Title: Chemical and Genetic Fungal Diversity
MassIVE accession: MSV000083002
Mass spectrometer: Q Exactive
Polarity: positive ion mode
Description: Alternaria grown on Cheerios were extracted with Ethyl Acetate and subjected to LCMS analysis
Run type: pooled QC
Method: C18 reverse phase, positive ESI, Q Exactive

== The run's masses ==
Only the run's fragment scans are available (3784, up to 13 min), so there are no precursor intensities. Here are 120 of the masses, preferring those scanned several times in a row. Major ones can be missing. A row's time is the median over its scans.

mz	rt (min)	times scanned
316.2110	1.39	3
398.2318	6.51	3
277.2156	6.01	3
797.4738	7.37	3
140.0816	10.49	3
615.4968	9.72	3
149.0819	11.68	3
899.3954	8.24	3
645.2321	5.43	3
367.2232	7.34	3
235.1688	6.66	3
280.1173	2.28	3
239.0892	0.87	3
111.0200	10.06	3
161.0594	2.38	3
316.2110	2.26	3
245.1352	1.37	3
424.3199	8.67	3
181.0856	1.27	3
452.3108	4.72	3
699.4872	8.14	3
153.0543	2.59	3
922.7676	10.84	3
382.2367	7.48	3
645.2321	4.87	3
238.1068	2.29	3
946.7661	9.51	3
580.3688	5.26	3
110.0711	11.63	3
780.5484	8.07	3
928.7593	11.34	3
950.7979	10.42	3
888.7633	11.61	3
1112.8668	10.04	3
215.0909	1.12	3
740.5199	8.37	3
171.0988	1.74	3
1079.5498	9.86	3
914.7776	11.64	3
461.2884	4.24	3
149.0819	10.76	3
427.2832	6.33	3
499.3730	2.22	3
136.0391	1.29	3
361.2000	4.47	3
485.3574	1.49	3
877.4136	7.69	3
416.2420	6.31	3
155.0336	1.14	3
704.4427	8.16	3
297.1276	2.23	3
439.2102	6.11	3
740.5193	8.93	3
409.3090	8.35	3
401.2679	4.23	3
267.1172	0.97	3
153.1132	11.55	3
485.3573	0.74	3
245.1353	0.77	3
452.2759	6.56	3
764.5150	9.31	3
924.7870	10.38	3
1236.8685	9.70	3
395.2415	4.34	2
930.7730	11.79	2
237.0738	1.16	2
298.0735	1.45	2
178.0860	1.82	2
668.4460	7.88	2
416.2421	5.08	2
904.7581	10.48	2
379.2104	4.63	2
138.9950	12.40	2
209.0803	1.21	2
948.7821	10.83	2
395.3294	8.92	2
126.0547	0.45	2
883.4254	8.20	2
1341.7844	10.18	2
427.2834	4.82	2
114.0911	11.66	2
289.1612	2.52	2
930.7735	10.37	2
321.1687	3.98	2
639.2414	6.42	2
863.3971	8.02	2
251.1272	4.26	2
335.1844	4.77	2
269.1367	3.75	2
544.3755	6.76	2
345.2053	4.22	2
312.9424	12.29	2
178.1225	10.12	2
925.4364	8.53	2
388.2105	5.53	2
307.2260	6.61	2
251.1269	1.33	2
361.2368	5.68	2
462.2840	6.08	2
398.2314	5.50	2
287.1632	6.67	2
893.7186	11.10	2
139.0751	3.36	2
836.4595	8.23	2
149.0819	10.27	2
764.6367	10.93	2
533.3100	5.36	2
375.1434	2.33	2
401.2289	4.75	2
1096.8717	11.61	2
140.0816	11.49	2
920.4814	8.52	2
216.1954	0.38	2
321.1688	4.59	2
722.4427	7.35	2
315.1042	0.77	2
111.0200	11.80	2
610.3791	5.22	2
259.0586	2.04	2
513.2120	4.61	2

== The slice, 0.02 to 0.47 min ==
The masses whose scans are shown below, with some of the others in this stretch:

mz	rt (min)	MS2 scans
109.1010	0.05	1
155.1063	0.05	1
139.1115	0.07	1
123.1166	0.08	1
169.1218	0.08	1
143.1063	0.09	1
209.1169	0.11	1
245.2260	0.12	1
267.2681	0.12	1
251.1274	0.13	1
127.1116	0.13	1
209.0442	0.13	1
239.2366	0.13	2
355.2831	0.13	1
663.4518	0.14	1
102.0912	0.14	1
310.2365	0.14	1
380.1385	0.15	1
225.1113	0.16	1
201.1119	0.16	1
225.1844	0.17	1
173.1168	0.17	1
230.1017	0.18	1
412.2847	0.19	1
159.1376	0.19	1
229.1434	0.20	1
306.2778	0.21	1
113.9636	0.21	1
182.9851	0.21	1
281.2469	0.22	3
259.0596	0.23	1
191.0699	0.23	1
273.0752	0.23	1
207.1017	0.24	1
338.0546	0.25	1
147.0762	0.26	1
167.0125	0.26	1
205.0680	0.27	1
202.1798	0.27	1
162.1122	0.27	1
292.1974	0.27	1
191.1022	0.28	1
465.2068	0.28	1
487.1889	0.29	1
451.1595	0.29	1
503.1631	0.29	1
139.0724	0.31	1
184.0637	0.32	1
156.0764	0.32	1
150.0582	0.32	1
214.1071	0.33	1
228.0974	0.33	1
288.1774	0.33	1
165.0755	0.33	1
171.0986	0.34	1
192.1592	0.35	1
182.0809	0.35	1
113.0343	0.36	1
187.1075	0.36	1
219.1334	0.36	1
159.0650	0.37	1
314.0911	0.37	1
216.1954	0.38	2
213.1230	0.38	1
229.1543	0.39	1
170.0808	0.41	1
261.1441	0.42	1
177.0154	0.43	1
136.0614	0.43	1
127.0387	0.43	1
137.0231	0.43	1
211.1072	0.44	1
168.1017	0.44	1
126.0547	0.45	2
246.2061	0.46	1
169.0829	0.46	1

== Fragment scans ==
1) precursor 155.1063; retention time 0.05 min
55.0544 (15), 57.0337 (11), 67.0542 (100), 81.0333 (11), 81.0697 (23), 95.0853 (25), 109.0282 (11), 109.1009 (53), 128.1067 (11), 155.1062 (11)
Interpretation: Neutral losses: CH2O2 to 109.1009, C2H4O2 to 95.0853. Assigned ions: 109.1009 C8H13+, 95.0853 C7H11+, 81.0697 C6H9+, 67.0542 C5H7+. Likely formula C9H14O2 ([M+H]+, ion C9H15O2+).

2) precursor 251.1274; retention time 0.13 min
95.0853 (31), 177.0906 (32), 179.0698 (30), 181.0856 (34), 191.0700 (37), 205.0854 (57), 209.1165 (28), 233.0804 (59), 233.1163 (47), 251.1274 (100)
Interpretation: Neutral losses: H2O to 233.1163, C2H2O to 209.1165, C2H6O to 205.0854. Assigned product ions: 233.1163 C14H17O3+, 205.0854 C12H13O3+. Likely formula C14H18O4 ([M+H]+, ion C14H19O4+).

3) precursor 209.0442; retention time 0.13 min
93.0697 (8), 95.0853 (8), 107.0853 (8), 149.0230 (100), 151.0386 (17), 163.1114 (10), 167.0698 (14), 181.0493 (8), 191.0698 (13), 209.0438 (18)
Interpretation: Neutral losses: C2H4O2 to 149.0230. Fragment formulas: 181.0493 C9H9O4+, 151.0386 C8H7O3+, 149.0230 C8H5O3+, 93.0697 C7H9+. Best ion formula, uncertain: C10H9O5+.
Possible structures for C10H8O5 [M+H]+ (probability):
  methyl 2-(1,3-benzodioxol-5-yl)-2-oxoacetate, COC(=O)C(=O)c1ccc2c(c1)OCO2, p=0.20
  other, p=0.80

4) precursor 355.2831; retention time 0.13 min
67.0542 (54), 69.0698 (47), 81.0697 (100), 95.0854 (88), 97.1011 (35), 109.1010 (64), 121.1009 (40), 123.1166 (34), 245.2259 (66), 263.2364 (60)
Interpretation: Likely formula C21H38O4 ([M+H]+, ion C21H39O4+).

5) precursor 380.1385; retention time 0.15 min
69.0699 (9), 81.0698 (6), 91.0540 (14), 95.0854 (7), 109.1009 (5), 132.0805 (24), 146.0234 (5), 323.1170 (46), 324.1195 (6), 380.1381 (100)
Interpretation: Assigned product ions: 323.1170 C22H15N2O+, 132.0805 C9H10N+, 91.0540 C7H7+, 81.0698 C6H9+. Likely Benzomalvin B, CN1C(=O)c2ccccc2-n2c(nc3ccccc3c2=O)C1=Cc1ccccc1 (C24H17N3O2, [M+H]+). Class: Pyrimidodiazepines.
Possible structures for C24H17N3O2 [M+H]+ (probability):
  Benzomalvin B, CN1C(=O)c2ccccc2-n2c(nc3ccccc3c2=O)C1=Cc1ccccc1, p=0.83
  other, p=0.17

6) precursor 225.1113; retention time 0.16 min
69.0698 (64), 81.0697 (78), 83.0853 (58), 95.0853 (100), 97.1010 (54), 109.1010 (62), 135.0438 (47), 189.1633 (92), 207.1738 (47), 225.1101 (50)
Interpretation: Fragments with one fitting formula: 109.1010 C8H13+, 95.0853 C7H11+, 83.0853 C6H11+, 81.0697 C6H9+, 69.0698 C5H9+. No formula scored well. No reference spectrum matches.

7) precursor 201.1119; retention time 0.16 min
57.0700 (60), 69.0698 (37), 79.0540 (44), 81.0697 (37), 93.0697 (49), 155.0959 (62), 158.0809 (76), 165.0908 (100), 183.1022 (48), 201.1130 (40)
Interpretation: Neutral losses: H2O to 183.1022, 2 H2O to 165.0908, C5H8O4 to 69.0698. Fragments with one fitting formula: 158.0809 C7H12NO3+, 93.0697 C7H9+, 81.0697 C6H9+, 79.0540 C6H7+, 57.0700 C4H9+. No formula scored well. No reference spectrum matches.

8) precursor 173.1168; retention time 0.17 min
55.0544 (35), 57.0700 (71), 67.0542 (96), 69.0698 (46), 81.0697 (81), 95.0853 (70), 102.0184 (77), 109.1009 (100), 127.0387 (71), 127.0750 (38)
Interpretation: Neutral losses: C2H6O to 127.0750, CH2O2 + H2O to 109.1009. Fragments with one fitting formula: 109.1009 C8H13+, 95.0853 C7H11+, 81.0697 C6H9+, 67.0542 C5H7+, 57.0700 C4H9+. No formula scored well. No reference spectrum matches.

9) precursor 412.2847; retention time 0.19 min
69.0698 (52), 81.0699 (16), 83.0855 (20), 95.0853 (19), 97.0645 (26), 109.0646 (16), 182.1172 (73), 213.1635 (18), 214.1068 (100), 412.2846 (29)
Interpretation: Fragments: 182.1172 C10H16NO2+, 69.0698 C5H9+. Composition C26H38NO3+; not identified further. Class: Prenol lipids.

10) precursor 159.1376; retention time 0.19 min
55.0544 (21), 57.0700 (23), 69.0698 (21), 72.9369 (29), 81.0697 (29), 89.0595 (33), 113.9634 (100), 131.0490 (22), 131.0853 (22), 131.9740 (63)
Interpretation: Assigned ions: 81.0697 C6H9+, 69.0698 C5H9+, 57.0700 C4H9+, 55.0544 C4H7+. Likely formula C9H18O2 ([M+H]+, ion C9H19O2+).

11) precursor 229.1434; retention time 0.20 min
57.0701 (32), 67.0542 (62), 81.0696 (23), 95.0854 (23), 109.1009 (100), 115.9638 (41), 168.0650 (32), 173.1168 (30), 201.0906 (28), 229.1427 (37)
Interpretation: Assigned product ions: 109.1009 C8H13+, 67.0542 C5H7+, 57.0701 C4H9+. Likely formula C12H20O4 ([M+H]+, ion C12H21O4+).

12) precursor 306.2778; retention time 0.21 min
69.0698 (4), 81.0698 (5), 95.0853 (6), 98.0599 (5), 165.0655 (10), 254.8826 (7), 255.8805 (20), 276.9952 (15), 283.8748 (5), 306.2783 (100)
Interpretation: Best ion formula, uncertain: C20H36NO+. This scan alone may not settle the call.

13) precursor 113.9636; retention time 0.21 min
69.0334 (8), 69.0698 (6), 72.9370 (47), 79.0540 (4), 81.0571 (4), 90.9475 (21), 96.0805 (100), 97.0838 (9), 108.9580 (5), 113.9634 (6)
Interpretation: Likely iron adduct ion: FeC2H4NO+. This scan alone may not settle the call.

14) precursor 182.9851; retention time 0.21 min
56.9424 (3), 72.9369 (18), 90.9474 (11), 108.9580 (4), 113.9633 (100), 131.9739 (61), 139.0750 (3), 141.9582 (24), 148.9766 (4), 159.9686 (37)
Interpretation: Reads as inorganic or metal-containing ion.

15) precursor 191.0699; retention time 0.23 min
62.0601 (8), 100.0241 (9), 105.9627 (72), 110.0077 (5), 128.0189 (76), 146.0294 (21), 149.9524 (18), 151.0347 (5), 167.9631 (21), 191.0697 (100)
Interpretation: Best ion formula, uncertain: C11H11O3+. This scan alone may not settle the call. Some main peaks are unassigned, so the spectrum may be mixed.

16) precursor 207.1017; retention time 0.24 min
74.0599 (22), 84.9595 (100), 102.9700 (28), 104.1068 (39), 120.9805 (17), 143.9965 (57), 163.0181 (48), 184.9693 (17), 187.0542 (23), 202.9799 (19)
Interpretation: Best ion formula, uncertain: C12H15O3+. This scan alone may not settle the call. Some main peaks are unassigned, so the spectrum may be mixed.

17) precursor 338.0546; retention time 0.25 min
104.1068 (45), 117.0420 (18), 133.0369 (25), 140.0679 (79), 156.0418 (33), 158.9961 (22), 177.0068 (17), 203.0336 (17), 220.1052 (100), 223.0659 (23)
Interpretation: Reads as inorganic or metal-containing ion. This scan alone may not settle the call.

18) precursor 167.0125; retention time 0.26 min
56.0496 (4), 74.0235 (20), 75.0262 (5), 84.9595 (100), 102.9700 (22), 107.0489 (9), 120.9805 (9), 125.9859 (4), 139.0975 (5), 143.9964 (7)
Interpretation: Likely calcium adduct ion: CaC5H7N2O2+. This scan alone may not settle the call.

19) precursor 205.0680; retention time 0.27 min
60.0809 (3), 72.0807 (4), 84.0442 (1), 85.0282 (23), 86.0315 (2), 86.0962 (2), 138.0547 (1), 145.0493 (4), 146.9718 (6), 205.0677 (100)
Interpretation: Assigned ions: 145.0493 C6H9O4+, 85.0282 C4H5O2+. [M+Na]+ of C6H14O6; probably Mannitol, OCC(O)C(O)C(O)C(O)CO or a near isomer. Class: Organooxygen compounds.

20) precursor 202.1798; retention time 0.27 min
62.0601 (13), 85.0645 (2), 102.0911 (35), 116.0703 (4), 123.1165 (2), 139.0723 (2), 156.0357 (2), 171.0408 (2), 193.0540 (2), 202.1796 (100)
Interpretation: Fragments: 102.0911 C5H12NO+, 62.0601 C2H8NO+. Likely 4-Hydroxy-1-(2-hydroxyethyl)-2,2,6,6-tetramethylpiperidine, CC1(C)CC(O)CC(C)(C)N1CCO (C11H23NO2, [M+H]+). Class: Piperidines.
Possible structures for C11H23NO2 [M+H]+ (probability):
  4-Hydroxy-1-(2-hydroxyethyl)-2,2,6,6-tetramethylpiperidine, CC1(C)CC(O)CC(C)(C)N1CCO, p=0.76
  1-(2-hydroxyethyl)-2,2,5,6-tetramethylpiperidin-4-ol, CC1C(O)CC(C)(C)N(CCO)C1C, p=0.04
  1-(2-hydroxyethyl)-2,2,5,5-tetramethylpiperidin-4-ol, CC1(C)CN(CCO)C(C)(C)CC1O, p=0.04
  other, p=0.16

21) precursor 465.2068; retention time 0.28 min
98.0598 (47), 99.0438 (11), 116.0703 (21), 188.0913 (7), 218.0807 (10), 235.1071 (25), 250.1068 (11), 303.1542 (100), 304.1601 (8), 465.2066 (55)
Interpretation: Neutral losses: C6H10O5 to 303.1542. Assigned product ions: 303.1542 C13H23N2O6+, 98.0598 C5H8NO+. [M+H]+ of C19H32N2O11; a weak lead is COC1=C(NC(CCC(N)=O)COC2OC(CO)C(O)C(O)C2O)CC(O)(CO)CC1=O or something close to it.
Possible structures for C19H32N2O11 [M+H]+ (probability):
  COC1=C(NC(CCC(N)=O)COC2OC(CO)C(O)C(O)C2O)CC(O)(CO)CC1=O, p=0.26
  COC1=C(NC(CCC(N)=O)COC2C(CO)OC(O)C(O)C2O)CC(O)(CO)CC1=O, p=0.13
  other, p=0.61

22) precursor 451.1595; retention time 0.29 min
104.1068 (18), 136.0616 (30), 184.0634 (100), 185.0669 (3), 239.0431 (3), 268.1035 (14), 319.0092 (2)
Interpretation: Fragments with one fitting formula: 136.0616 C5H6N5+, 104.1068 C5H14NO+. Often a marker: 136.0616 (protonated adenine), 104.1068 (choline); isomers are possible. No formula scored well. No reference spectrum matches.

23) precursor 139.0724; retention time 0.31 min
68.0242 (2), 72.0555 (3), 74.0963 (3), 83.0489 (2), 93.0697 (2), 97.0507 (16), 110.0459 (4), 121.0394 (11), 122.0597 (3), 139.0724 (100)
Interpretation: Best ion formula, uncertain: C4H7N6+. Possibly formed in the source.

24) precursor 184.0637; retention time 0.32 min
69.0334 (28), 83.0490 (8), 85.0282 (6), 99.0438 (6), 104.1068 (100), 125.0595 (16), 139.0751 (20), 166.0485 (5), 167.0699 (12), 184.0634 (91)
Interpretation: Neutral losses: SO3 to 104.1068. Tentatively choline sulfate, C[N+](C)(C)CCOS(=O)(=O)[O-] (C5H13NO4S, [M+H]+). Class: Organic sulfuric acids and derivatives. This scan alone may not settle the call.
Possible structures for C5H13NO4S [M+H]+ (probability):
  choline sulfate, C[N+](C)(C)CCOS(=O)(=O)[O-], p=0.66
  other, p=0.34

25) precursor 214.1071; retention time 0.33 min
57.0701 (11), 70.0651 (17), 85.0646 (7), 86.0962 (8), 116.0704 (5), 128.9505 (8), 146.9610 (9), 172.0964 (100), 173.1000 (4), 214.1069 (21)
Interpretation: Neutral losses: C2H2O to 172.0964. Fragment formulas: 172.0964 C8H14NO3+, 70.0651 C4H8N+, 57.0701 C4H9+. Likely formula C10H15NO4 ([M+H]+, ion C10H16NO4+).

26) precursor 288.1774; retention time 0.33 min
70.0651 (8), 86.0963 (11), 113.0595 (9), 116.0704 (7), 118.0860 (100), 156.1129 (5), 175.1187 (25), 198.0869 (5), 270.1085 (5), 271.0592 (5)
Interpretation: Fragments with one fitting formula: 118.0860 C5H12NO2+, 86.0963 C5H12N+, 70.0651 C4H8N+. No formula scored well. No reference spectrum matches.

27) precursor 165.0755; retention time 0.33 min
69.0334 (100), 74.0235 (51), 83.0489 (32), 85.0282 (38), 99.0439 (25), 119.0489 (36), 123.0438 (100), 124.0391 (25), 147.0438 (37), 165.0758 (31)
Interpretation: Assigned ions: 85.0282 C4H5O2+, 83.0489 C5H7O+, 69.0334 C4H5O+. Composition C6H13O5+; not identified further.

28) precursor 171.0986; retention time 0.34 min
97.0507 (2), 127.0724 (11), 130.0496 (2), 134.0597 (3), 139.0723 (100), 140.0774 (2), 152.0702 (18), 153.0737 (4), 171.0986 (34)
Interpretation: Neutral losses: CH4O to 139.0723. Likely 2-N-(methoxymethyl)-1,3,5-triazine-2,4,6-triamine, COCNc1nc(N)nc(N)n1 (C5H10N6O, [M+H]+). Class: Triazines.
Possible structures for C5H10N6O [M+H]+ (probability):
  2-N-(methoxymethyl)-1,3,5-triazine-2,4,6-triamine, COCNc1nc(N)nc(N)n1, p=0.73
  other, p=0.27

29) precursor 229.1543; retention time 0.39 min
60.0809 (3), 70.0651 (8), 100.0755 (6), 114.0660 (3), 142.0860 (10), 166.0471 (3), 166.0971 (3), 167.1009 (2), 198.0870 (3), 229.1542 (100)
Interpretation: Assigned product ions: 142.0860 C7H12NO2+, 100.0755 C5H10NO+, 70.0651 C4H8N+, 60.0809 C3H10N+. Best ion formula, uncertain: C11H21N2O3+.

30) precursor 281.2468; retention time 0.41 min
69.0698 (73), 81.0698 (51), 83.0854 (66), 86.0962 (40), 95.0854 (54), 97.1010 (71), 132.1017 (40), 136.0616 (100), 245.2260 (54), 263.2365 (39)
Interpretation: Neutral losses: H2O to 263.2365, 2 H2O to 245.2260. Fragments with one fitting formula: 97.1010 C7H13+, 95.0854 C7H11+, 83.0854 C6H11+, 81.0698 C6H9+, 69.0698 C5H9+. No formula scored well. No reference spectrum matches.

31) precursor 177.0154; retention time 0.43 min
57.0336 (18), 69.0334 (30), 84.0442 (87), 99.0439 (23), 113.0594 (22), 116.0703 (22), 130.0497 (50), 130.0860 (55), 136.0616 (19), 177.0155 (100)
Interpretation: Composition C7H6NaO4+; not identified further. Another ion of the same compound would help confirm this. Some main peaks are unassigned, so the spectrum may be mixed.

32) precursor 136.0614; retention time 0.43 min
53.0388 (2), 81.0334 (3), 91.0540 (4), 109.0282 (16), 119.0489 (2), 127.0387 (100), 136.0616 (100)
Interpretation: Best ion formula, uncertain: C5H6N5+. Some main peaks are unassigned, so the spectrum may be mixed.

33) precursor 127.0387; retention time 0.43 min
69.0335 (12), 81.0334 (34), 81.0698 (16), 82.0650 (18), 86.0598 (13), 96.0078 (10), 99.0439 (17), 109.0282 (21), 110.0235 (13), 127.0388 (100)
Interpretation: Neutral losses: H2O to 109.0282, CO to 99.0439, CH2O2 to 81.0334. Assigned ions: 109.0282 C6H5O2+, 99.0439 C5H7O2+, 81.0334 C5H5O+, 69.0335 C4H5O+. Composition C6H7O3+; not identified further.

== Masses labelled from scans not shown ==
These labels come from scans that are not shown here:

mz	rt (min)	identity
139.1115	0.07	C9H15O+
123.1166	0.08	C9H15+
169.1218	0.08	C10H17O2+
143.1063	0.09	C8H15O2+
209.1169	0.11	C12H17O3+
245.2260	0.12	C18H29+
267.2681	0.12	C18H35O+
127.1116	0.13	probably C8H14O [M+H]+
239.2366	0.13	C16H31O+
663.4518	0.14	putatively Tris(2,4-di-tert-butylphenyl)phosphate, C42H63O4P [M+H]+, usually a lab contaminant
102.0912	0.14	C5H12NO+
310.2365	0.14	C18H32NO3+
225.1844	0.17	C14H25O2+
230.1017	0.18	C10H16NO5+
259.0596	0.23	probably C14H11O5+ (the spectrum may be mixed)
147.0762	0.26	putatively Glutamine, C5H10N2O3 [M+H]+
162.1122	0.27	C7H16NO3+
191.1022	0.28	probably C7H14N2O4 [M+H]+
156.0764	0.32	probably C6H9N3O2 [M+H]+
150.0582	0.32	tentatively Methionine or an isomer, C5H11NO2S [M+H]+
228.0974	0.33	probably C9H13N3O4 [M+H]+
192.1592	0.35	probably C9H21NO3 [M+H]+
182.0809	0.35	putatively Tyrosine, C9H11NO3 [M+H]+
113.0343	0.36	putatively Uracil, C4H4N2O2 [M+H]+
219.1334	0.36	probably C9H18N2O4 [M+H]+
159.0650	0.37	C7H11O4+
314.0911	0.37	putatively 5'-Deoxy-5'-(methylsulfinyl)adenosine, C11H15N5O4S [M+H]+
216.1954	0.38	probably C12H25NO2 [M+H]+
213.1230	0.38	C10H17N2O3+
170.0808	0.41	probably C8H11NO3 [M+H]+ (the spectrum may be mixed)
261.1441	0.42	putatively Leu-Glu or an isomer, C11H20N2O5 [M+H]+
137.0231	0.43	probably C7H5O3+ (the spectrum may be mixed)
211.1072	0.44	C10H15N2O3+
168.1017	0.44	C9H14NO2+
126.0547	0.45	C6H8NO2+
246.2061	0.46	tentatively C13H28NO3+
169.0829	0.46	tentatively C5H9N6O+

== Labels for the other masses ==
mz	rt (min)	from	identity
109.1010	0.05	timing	probably [M+H-H2O]+ of the molecule that gives 127.1116 (C8H14O)
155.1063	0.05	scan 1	probably C9H14O2 [M+H]+
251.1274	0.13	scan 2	probably C14H18O4 [M+H]+
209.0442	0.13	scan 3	tentatively C10H9O5+
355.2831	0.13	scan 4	probably C21H38O4 [M+H]+
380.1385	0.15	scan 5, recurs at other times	likely Benzomalvin B, C24H17N3O2 [M+H]+ (perhaps background, or a peak's tail)
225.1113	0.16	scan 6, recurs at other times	unassigned (perhaps background, or a peak's tail)
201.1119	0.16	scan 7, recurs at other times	unassigned (perhaps background, or a peak's tail)
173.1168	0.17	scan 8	unassigned
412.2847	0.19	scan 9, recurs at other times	C26H38NO3+ (perhaps background, or a peak's tail)
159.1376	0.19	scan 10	probably C9H18O2 [M+H]+
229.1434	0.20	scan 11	probably C12H20O4 [M+H]+
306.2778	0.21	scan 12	tentatively C20H36NO+
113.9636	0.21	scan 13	probably an iron adduct ion
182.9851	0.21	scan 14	probably an inorganic or metal-containing ion
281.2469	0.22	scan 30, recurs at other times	unassigned (perhaps background, or a peak's tail)
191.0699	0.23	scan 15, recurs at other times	tentatively C11H11O3+ (the spectrum may be mixed) (perhaps background, or a peak's tail)
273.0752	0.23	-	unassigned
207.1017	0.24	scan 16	tentatively C12H15O3+ (the spectrum may be mixed)
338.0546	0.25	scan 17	probably an inorganic or metal-containing ion
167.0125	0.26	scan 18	probably a calcium adduct ion
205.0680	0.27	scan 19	likely Mannitol or an isomer, C6H14O6 [M+Na]+
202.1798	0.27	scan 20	likely 4-Hydroxy-1-(2-hydroxyethyl)-2,2,6,6-tetramethylpiperidine, C11H23NO2 [M+H]+, usually a lab contaminant
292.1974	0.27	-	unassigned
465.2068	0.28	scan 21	tentatively COC1=C(NC(CCC(N)=O)COC2OC(CO)C(O)C(O)C2O)CC(O)(CO)CC1=O or an isomer, C19H32N2O11 [M+H]+
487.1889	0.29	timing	probably [M+Na]+ of the molecule that gives 465.2068 (C19H32N2O11)
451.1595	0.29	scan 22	unassigned
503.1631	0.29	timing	probably [M+K]+ of the molecule that gives 465.2068 (C19H32N2O11)
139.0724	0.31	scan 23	tentatively C4H7N6+
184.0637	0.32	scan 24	tentatively choline sulfate, C5H13NO4S [M+H]+
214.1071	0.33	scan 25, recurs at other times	probably C10H15NO4 [M+H]+ (perhaps background, or a peak's tail)
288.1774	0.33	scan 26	unassigned
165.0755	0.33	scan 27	probably C6H13O5+
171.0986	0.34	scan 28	likely 2-N-(methoxymethyl)-1,3,5-triazine-2,4,6-triamine, C5H10N6O [M+H]+
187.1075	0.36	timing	probably [M+NH4]+ of the molecule that gives 170.0808 (C8H11NO3)
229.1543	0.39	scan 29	tentatively C11H21N2O3+
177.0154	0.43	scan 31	probably C7H6NaO4+ (the spectrum may be mixed)
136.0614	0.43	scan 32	tentatively C5H6N5+ (the spectrum may be mixed)
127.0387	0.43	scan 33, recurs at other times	probably C6H7O3+ (perhaps background, or a peak's tail)

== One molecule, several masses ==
- At 0.13 min, 2 masses probably come from one molecule, C8H14O: 127.1116 [M+H]+ and 109.1010 [M+H-H2O]+.
- At 0.28 min, 3 masses probably come from one molecule, tentatively COC1=C(NC(CCC(N)=O)COC2OC(CO)C(O)C(O)C2O)CC(O)(CO)CC1=O or an isomer (C19H32N2O11): 465.2068 [M+H]+, 487.1889 [M+Na]+ and 503.1631 [M+K]+.
- At 0.41 min, 2 masses probably come from one molecule, C8H11NO3: 170.0808 [M+H]+ and 187.1075 [M+NH4]+.